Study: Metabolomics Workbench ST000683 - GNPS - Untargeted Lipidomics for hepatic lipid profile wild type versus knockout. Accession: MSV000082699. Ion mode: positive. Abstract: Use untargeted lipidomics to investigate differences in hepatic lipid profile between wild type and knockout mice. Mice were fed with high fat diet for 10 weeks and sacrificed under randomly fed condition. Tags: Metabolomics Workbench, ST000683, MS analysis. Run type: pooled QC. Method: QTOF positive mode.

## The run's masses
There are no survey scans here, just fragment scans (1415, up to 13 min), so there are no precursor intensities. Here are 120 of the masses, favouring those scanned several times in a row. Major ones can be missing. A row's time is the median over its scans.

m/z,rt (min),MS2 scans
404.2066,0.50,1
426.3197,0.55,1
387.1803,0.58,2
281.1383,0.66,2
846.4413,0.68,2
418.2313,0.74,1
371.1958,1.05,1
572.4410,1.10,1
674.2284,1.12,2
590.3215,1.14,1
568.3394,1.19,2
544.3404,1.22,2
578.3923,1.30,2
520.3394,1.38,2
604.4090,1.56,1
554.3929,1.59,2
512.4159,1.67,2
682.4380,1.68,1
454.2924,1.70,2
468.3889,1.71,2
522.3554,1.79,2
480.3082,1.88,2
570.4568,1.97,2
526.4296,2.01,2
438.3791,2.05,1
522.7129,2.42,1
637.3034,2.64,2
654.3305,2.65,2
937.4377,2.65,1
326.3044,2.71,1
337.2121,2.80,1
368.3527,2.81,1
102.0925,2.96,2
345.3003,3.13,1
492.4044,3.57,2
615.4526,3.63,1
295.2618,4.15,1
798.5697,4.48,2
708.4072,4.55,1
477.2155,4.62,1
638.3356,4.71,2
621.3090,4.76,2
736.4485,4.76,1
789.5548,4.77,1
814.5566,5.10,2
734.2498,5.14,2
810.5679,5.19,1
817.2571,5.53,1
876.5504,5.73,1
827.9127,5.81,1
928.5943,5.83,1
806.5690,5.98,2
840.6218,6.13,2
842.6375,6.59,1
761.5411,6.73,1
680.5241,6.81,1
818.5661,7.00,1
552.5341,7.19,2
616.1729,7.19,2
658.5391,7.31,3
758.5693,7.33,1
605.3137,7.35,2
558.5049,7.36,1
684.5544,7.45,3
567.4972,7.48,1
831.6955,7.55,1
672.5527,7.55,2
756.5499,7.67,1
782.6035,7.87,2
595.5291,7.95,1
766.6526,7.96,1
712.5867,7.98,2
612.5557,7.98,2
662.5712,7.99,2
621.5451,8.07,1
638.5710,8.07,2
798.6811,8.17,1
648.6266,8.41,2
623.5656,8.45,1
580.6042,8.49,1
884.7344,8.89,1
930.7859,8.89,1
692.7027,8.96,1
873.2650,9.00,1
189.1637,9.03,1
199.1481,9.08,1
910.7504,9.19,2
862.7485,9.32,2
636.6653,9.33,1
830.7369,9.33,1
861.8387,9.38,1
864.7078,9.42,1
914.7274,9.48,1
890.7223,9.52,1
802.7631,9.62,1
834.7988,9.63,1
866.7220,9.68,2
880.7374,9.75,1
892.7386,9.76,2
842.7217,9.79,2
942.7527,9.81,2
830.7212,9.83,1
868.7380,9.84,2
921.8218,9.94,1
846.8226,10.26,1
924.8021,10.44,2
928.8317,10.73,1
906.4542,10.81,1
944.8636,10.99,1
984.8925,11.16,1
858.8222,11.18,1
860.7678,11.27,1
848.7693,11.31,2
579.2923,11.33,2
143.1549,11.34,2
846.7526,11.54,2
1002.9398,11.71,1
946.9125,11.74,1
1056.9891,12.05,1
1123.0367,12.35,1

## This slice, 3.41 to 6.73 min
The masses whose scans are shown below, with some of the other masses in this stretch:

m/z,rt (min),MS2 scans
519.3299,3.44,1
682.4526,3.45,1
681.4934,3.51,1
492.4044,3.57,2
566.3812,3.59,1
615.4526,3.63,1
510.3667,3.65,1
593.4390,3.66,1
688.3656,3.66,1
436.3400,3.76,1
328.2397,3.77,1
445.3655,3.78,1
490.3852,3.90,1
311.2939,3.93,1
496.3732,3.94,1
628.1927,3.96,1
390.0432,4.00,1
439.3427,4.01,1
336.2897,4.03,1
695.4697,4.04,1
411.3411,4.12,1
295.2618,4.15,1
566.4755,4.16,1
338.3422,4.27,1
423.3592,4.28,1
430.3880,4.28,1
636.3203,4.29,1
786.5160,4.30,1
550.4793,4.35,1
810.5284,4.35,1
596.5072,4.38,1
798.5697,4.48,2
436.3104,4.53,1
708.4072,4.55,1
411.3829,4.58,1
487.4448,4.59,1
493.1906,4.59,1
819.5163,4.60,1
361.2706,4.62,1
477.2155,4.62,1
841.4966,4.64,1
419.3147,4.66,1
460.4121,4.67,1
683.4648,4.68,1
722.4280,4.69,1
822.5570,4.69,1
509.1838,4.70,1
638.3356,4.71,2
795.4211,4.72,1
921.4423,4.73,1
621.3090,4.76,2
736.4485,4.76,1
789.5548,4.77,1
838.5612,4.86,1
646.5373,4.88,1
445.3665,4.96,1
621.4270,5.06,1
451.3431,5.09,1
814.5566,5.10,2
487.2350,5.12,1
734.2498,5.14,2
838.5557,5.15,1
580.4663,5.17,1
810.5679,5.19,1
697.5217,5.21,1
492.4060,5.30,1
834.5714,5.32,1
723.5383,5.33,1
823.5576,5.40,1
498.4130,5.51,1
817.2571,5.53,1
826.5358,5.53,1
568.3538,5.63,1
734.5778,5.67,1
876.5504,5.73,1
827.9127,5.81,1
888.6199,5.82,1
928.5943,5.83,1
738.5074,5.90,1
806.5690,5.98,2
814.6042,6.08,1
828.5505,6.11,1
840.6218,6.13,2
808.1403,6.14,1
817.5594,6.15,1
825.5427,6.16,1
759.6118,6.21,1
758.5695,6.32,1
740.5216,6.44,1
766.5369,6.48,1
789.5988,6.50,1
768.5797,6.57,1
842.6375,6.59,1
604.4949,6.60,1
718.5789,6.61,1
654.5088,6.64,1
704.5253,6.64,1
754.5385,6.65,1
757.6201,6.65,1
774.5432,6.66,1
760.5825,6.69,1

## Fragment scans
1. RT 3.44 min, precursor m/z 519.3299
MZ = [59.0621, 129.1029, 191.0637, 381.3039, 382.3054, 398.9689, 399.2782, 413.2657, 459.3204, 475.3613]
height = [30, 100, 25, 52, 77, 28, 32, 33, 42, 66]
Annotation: Small ions: 129.1029 C6H13N2O+. No formula scored well. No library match.

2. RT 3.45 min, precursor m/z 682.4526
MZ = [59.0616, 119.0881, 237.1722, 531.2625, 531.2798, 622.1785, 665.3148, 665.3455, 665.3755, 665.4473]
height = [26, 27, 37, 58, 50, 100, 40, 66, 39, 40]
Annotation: No formula scored well. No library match.

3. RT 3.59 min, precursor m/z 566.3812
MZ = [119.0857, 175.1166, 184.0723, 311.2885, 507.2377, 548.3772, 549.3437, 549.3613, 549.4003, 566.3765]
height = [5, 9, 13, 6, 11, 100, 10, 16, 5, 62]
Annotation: Small ions: 119.0857 C9H11+. Formula candidates: C35H52NO5+, score 0.08. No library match.

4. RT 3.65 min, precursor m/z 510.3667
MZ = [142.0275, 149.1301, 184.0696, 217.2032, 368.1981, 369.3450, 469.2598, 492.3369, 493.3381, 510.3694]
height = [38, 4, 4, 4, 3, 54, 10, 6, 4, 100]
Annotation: Ion formula probably C29H53NO4P+. A better scan would help confirm this.

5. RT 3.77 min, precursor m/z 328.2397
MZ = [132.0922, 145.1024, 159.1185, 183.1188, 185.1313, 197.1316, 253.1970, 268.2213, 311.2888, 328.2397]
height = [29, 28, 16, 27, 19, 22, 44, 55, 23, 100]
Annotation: No formula scored well. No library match.

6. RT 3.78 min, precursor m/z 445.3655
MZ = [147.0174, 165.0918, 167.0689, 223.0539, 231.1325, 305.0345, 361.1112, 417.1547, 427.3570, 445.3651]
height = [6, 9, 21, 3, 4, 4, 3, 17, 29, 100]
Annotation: Ion formula probably C29H49O3+.

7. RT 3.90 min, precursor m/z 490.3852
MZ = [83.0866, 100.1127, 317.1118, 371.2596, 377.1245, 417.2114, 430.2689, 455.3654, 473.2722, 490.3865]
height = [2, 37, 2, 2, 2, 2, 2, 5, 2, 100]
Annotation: Ion formula probably C30H52NO4+. Likely class: Steroids and steroid derivatives. A better scan would help confirm this.
Peaks: 100.1127 C6H14N+ | 490.3865 precursor

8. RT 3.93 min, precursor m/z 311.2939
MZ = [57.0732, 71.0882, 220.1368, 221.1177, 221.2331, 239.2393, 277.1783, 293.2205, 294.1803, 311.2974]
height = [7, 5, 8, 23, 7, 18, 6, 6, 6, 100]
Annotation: No formula scored well. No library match.

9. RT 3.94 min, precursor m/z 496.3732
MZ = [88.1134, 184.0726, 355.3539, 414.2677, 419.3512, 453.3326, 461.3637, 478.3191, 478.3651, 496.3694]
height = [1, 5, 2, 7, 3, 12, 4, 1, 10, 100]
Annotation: Losses from the precursor: H2O to 478.3651, C2H8NO4P to 355.3539. No formula scored well. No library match.

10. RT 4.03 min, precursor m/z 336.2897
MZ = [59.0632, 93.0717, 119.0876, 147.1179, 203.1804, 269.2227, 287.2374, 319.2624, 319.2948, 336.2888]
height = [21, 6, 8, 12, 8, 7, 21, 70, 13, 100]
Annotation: Losses from the precursor: NH3 to 319.2624. Formula candidates: C21H38NO2+, score 0.86. Assuming C21H38NO2+: assigned ions: 319.2624 C21H35O2+, 287.2374 C20H31O+, 203.1804 C15H23+, 147.1179 C11H15+. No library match.

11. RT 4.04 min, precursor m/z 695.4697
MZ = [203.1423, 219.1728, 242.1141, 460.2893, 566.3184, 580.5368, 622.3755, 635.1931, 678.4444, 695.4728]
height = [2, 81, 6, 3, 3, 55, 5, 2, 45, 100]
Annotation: Ion formula probably C40H63N4O6+.
Peaks: 219.1728 C13H21N3+• | 242.1141 C10H16N3O4+ | 678.4444 C40H60N3O6+ (loss of NH3) | 695.4728 precursor

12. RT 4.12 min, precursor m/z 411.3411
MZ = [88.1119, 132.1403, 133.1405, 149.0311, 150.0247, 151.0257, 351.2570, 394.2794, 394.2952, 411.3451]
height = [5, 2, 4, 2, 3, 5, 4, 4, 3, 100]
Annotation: Small ions: 88.1119 C5H14N+. No formula scored well. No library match.

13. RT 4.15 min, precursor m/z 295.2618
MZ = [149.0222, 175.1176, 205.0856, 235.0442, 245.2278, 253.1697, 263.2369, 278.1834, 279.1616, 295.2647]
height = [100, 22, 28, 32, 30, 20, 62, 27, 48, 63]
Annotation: Ion formula probably C19H35O2+. A better scan would help confirm this.

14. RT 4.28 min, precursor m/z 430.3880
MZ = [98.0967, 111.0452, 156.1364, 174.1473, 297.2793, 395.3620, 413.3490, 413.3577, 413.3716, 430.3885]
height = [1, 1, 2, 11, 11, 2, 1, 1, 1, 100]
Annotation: Small ions: 111.0452 C6H7O2+, 98.0967 C6H12N+. No formula scored well. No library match.

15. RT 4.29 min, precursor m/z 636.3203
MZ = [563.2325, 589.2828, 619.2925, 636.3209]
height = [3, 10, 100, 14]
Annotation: Losses from the precursor: NH3 to 619.2925. Formula candidates: C38H46F3NO2P+, score 0.11. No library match.

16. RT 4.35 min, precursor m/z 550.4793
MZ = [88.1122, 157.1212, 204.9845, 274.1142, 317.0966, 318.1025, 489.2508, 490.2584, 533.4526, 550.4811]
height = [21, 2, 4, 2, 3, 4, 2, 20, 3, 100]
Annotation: Losses from the precursor: NH3 to 533.4526. Small ions: 88.1122 C5H14N+. No formula scored well. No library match.

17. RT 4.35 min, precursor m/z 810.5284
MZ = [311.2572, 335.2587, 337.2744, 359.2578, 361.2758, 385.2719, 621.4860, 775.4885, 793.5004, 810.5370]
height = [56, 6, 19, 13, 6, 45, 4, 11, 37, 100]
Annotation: Losses from the precursor: NH3 to 793.5004. No formula scored well. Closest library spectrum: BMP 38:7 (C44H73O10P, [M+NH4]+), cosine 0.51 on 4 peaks; too weak to name it.

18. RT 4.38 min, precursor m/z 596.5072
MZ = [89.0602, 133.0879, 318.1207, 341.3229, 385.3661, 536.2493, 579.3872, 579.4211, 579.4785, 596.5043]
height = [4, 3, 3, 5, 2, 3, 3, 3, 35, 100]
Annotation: Small ions: 89.0602 C4H9O2+. Formula candidates: C36H70NO3S+, score 0.10. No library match.

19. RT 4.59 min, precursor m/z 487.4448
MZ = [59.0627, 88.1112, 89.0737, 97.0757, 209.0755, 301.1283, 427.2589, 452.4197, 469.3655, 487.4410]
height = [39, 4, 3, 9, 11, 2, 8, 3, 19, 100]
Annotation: Small ions: 97.0757 C5H9N2+, 88.1112 C5H14N+. No formula scored well. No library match.

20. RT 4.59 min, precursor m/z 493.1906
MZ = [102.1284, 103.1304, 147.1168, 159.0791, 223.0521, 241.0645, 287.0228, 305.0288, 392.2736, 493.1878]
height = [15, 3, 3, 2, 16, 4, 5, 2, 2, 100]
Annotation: Small ions: 147.1168 C11H15+, 102.1284 C6H16N+. No formula scored well. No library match.

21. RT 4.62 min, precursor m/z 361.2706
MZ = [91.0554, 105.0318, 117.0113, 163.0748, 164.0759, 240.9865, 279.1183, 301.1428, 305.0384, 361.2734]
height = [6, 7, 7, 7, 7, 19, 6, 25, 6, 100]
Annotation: Ion formula probably C23H37O3+. A better scan would help confirm this.

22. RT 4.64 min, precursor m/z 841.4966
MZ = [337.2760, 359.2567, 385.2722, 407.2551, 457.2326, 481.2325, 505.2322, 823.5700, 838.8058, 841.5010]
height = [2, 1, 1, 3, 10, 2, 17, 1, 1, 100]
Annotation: Ion formula probably C46H75NaO10P+.
Peaks: 337.2760 C21H37O3+ | 841.5010 precursor

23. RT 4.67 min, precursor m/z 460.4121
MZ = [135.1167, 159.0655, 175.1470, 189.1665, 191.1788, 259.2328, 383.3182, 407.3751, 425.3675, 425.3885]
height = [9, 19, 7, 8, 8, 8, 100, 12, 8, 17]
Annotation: Small ions: 135.1167 C10H15+. Formula candidates: C30H54NO2+, score 0.10. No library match.

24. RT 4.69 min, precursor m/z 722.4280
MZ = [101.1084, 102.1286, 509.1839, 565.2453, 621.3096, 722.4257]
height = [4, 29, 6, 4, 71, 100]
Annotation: Small ions: 102.1286 C6H16N+, 101.1084 C5H13N2+. No formula scored well. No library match.

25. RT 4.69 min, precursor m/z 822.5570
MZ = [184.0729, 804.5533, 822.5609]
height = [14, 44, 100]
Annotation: Likely formula C46H80NO9P ([M+H]+, ion C46H81NO9P+).
Peaks: 184.0729 C5H15NO4P+ | 804.5533 C46H79NO8P+ (loss of H2O) | 822.5609 precursor

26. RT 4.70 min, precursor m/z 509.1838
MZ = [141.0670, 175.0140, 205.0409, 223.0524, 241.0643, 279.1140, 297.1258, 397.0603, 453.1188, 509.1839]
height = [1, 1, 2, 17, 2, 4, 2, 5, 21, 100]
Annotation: Reads as metal adduct ion.

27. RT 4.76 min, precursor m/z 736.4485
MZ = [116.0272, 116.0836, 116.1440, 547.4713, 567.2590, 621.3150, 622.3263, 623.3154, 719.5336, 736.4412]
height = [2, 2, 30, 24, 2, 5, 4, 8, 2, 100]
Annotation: Small ions: 116.1440 C7H18N+. No formula scored well. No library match.

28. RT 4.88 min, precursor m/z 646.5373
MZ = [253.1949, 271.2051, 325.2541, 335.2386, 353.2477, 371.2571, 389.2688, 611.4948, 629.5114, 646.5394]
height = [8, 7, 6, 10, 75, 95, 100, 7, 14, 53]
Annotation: Ion formula probably C40H72NO5+.
Peaks: 253.1949 C19H25+ | 271.2051 C19H27O+ | 325.2541 C23H33O+ | 335.2386 C24H31O+ | 353.2477 C24H33O2+ | 389.2688 C24H37O4+ | 629.5114 C40H69O5+ (loss of NH3) | 646.5394 precursor

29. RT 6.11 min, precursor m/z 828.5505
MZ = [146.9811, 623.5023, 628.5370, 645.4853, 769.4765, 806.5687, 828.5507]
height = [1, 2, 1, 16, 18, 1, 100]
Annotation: Likely formula C46H80NO8P ([M+Na]+, ion C46H80NNaO8P+).
Peaks: 769.4765 C43H71NaO8P+ (loss of C3H9N) | 828.5507 precursor

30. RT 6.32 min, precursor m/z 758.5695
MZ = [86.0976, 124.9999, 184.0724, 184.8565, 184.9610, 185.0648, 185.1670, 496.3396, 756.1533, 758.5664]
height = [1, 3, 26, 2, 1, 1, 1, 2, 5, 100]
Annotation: Fragments are those of a phosphatidylcholine. Mass fits PC 34:2, C42H80NO8P, as [M+H]+.
Peaks: 124.9999 C2H6O4P+ | 184.0724 C5H15NO4P+ | 496.3396 C24H51NO7P+ | 758.5664 precursor

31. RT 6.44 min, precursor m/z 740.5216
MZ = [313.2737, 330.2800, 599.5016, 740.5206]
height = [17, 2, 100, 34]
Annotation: [M+H]+ of PE 36:4, C41H74NO8P (rule-based lipid annotation). Only the total of carbons and double bonds is known.
Peaks: 313.2737 C19H37O3+ | 599.5016 C39H67O4+ | 740.5206 precursor

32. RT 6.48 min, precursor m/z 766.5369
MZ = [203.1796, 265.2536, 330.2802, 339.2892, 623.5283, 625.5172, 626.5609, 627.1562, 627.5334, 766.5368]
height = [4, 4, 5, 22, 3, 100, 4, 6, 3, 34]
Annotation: Fragments are those of a phosphatidylethanolamine. Mass fits PE 38:5, C43H76NO8P, as [M+H]+. Sum composition; the individual chains are not resolved.
Peaks: 203.1796 C15H23+ | 330.2802 C22H36NO+ | 339.2892 C21H39O3+ | 766.5368 precursor

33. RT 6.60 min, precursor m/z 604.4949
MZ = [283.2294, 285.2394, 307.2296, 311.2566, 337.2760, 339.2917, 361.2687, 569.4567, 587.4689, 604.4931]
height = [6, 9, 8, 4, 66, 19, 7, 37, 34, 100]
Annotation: The ion is C37H66NO5+. Likely class: Glycerolipids.
Peaks: 307.2296 C22H29N+• | 311.2566 C19H35O3+ | 337.2760 C21H37O3+ | 569.4567 C37H61O4+ (loss of H2O + NH3) | 587.4689 C37H63O5+ (loss of NH3) | 604.4931 precursor

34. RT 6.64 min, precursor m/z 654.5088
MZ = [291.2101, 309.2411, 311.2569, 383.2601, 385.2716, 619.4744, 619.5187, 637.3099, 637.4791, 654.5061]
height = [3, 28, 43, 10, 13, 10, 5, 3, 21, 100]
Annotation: Lipid: DG 16:2_22:6 (C41H64O5, [M+NH4]+). Double-bond positions are not determined.
Peaks: 291.2101 C22H27+ | 309.2411 C19H33O3+ | 311.2569 C19H35O3+ | 383.2601 C25H35O3+ | 385.2716 C25H37O3+ | 619.4744 C41H63O4+ (loss of H2O + NH3) | 637.4791 C41H65O5+ (loss of NH3) | 654.5061 precursor

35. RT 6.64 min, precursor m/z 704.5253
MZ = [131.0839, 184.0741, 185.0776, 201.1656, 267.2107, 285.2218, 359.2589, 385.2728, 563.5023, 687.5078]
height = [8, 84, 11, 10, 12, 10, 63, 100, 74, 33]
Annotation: Precursor ion composition C38H75NO8P+; no structure assigned.
Peaks: 184.0741 C5H15NO4P+ | 267.2107 C20H27+ | 285.2218 C20H29O+ | 359.2589 C23H35O3+ | 563.5023 C36H67O4+

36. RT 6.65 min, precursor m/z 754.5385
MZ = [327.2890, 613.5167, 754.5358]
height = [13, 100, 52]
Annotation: The ion is C42H77NO8P+.
Peaks: 327.2890 C20H39O3+ | 613.5167 C40H69O4+ | 754.5358 precursor

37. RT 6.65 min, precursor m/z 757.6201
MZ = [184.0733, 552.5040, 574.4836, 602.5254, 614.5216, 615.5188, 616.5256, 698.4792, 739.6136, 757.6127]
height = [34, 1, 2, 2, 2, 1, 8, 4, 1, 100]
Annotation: sphingomyelin; SM 38:2;O2; C43H85N2O6P; [M+H]+. Sum composition; the individual chains are not resolved.
Peaks: 184.0733 C5H15NO4P+ | 602.5254 C35H73NO4P+

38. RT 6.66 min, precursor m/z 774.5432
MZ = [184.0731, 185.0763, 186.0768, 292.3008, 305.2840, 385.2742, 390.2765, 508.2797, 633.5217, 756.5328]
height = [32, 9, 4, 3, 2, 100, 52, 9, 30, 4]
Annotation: The ion is C45H77NO7P+. Likely class: Glycerophospholipids.
Peaks: 184.0731 C5H15NO4P+ | 385.2742 C25H37O3+ | 390.2765 C20H41NO4P+ | 508.2797 C27H43NO6P+ | 756.5328 C45H75NO6P+ (loss of H2O)

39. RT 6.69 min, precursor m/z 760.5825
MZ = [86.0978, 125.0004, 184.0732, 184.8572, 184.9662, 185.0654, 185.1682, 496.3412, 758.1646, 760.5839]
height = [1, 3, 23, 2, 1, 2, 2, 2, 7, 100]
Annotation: Fragments are those of a phosphatidylcholine. Mass fits PC 34:1, C42H82NO8P, as [M+H]+.
Peaks: 125.0004 C2H6O4P+ | 184.0732 C5H15NO4P+ | 496.3412 C24H51NO7P+ | 760.5839 precursor

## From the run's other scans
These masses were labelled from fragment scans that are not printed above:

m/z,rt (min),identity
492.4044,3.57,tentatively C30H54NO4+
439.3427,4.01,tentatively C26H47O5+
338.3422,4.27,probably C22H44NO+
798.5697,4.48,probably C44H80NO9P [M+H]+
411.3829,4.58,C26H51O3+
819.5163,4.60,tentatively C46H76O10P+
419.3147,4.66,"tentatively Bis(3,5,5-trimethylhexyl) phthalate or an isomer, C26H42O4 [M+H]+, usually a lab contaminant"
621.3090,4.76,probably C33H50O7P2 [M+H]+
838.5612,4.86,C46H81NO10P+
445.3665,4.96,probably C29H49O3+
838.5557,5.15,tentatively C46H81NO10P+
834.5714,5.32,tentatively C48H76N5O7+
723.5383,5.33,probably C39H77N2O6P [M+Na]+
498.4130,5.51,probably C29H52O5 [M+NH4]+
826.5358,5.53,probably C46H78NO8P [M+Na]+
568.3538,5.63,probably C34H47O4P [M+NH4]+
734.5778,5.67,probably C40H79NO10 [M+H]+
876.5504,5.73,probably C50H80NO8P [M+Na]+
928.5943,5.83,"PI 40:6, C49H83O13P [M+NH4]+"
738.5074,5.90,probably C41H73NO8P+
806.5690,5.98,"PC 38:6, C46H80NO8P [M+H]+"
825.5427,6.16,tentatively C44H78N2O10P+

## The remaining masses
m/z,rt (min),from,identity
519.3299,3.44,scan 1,unassigned
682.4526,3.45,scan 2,unassigned
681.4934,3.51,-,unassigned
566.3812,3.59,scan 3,unassigned
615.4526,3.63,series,"probably a PEG-type polymer or detergent, in a series with steps of C2H4O"
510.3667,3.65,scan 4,tentatively C29H53NO4P+
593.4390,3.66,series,"probably a PEG-type polymer or detergent, in a series with steps of C2H4O"
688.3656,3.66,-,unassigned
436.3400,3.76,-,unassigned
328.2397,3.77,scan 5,unassigned
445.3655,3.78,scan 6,tentatively C29H49O3+
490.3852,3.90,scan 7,tentatively C30H52NO4+
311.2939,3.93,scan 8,unassigned
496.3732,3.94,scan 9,unassigned
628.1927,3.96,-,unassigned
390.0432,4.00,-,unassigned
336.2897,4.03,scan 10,unassigned
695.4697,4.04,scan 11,tentatively C40H63N4O6+
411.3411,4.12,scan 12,unassigned
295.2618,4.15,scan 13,tentatively C19H35O2+
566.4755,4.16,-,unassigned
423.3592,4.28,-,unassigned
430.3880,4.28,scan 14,unassigned
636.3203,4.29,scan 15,unassigned
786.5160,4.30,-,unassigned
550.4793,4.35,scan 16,unassigned
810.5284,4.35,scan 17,unassigned
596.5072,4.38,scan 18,unassigned
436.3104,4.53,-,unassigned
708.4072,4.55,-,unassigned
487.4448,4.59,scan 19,unassigned
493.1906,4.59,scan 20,unassigned
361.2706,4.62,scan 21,tentatively C23H37O3+
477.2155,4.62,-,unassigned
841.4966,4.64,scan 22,tentatively C46H75NaO10P+
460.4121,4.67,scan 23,unassigned
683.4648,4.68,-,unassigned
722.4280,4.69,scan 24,unassigned
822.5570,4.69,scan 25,probably C46H80NO9P [M+H]+
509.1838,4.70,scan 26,probably a metal adduct ion
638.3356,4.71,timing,probably [M+NH4]+ of the molecule that gives 621.3090 (C33H50O7P2)
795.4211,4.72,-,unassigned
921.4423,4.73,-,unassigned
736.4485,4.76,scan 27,unassigned
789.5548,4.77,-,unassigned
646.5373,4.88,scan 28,tentatively C40H72NO5+
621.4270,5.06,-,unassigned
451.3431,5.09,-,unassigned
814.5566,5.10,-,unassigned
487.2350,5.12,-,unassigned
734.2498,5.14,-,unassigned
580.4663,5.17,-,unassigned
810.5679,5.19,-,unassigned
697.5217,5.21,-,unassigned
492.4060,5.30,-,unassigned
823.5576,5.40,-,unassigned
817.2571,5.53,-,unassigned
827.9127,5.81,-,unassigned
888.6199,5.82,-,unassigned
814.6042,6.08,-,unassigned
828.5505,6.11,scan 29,probably C46H80NO8P [M+Na]+
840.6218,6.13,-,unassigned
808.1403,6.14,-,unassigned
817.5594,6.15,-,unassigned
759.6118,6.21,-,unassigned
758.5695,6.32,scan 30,"PC 34:2, C42H80NO8P [M+H]+"
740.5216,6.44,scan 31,"PE 36:4, C41H74NO8P [M+H]+"
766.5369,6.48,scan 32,"PE 38:5, C43H76NO8P [M+H]+"
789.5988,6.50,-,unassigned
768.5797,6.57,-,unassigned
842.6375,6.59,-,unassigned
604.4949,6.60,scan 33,C37H66NO5+
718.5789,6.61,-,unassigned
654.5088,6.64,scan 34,"DG 16:2_22:6, C41H64O5 [M+NH4]+"
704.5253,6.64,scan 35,C38H75NO8P+
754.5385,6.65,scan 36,C42H77NO8P+
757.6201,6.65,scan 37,"SM 38:2;O2, C43H85N2O6P [M+H]+"
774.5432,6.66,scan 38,C45H77NO7P+
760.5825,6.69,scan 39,"PC 34:1, C42H82NO8P [M+H]+"

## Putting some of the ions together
- At 4.76 min, 2 masses probably come from one molecule, C33H50O7P2: 621.3090 [M+H]+ and 638.3356 [M+NH4]+.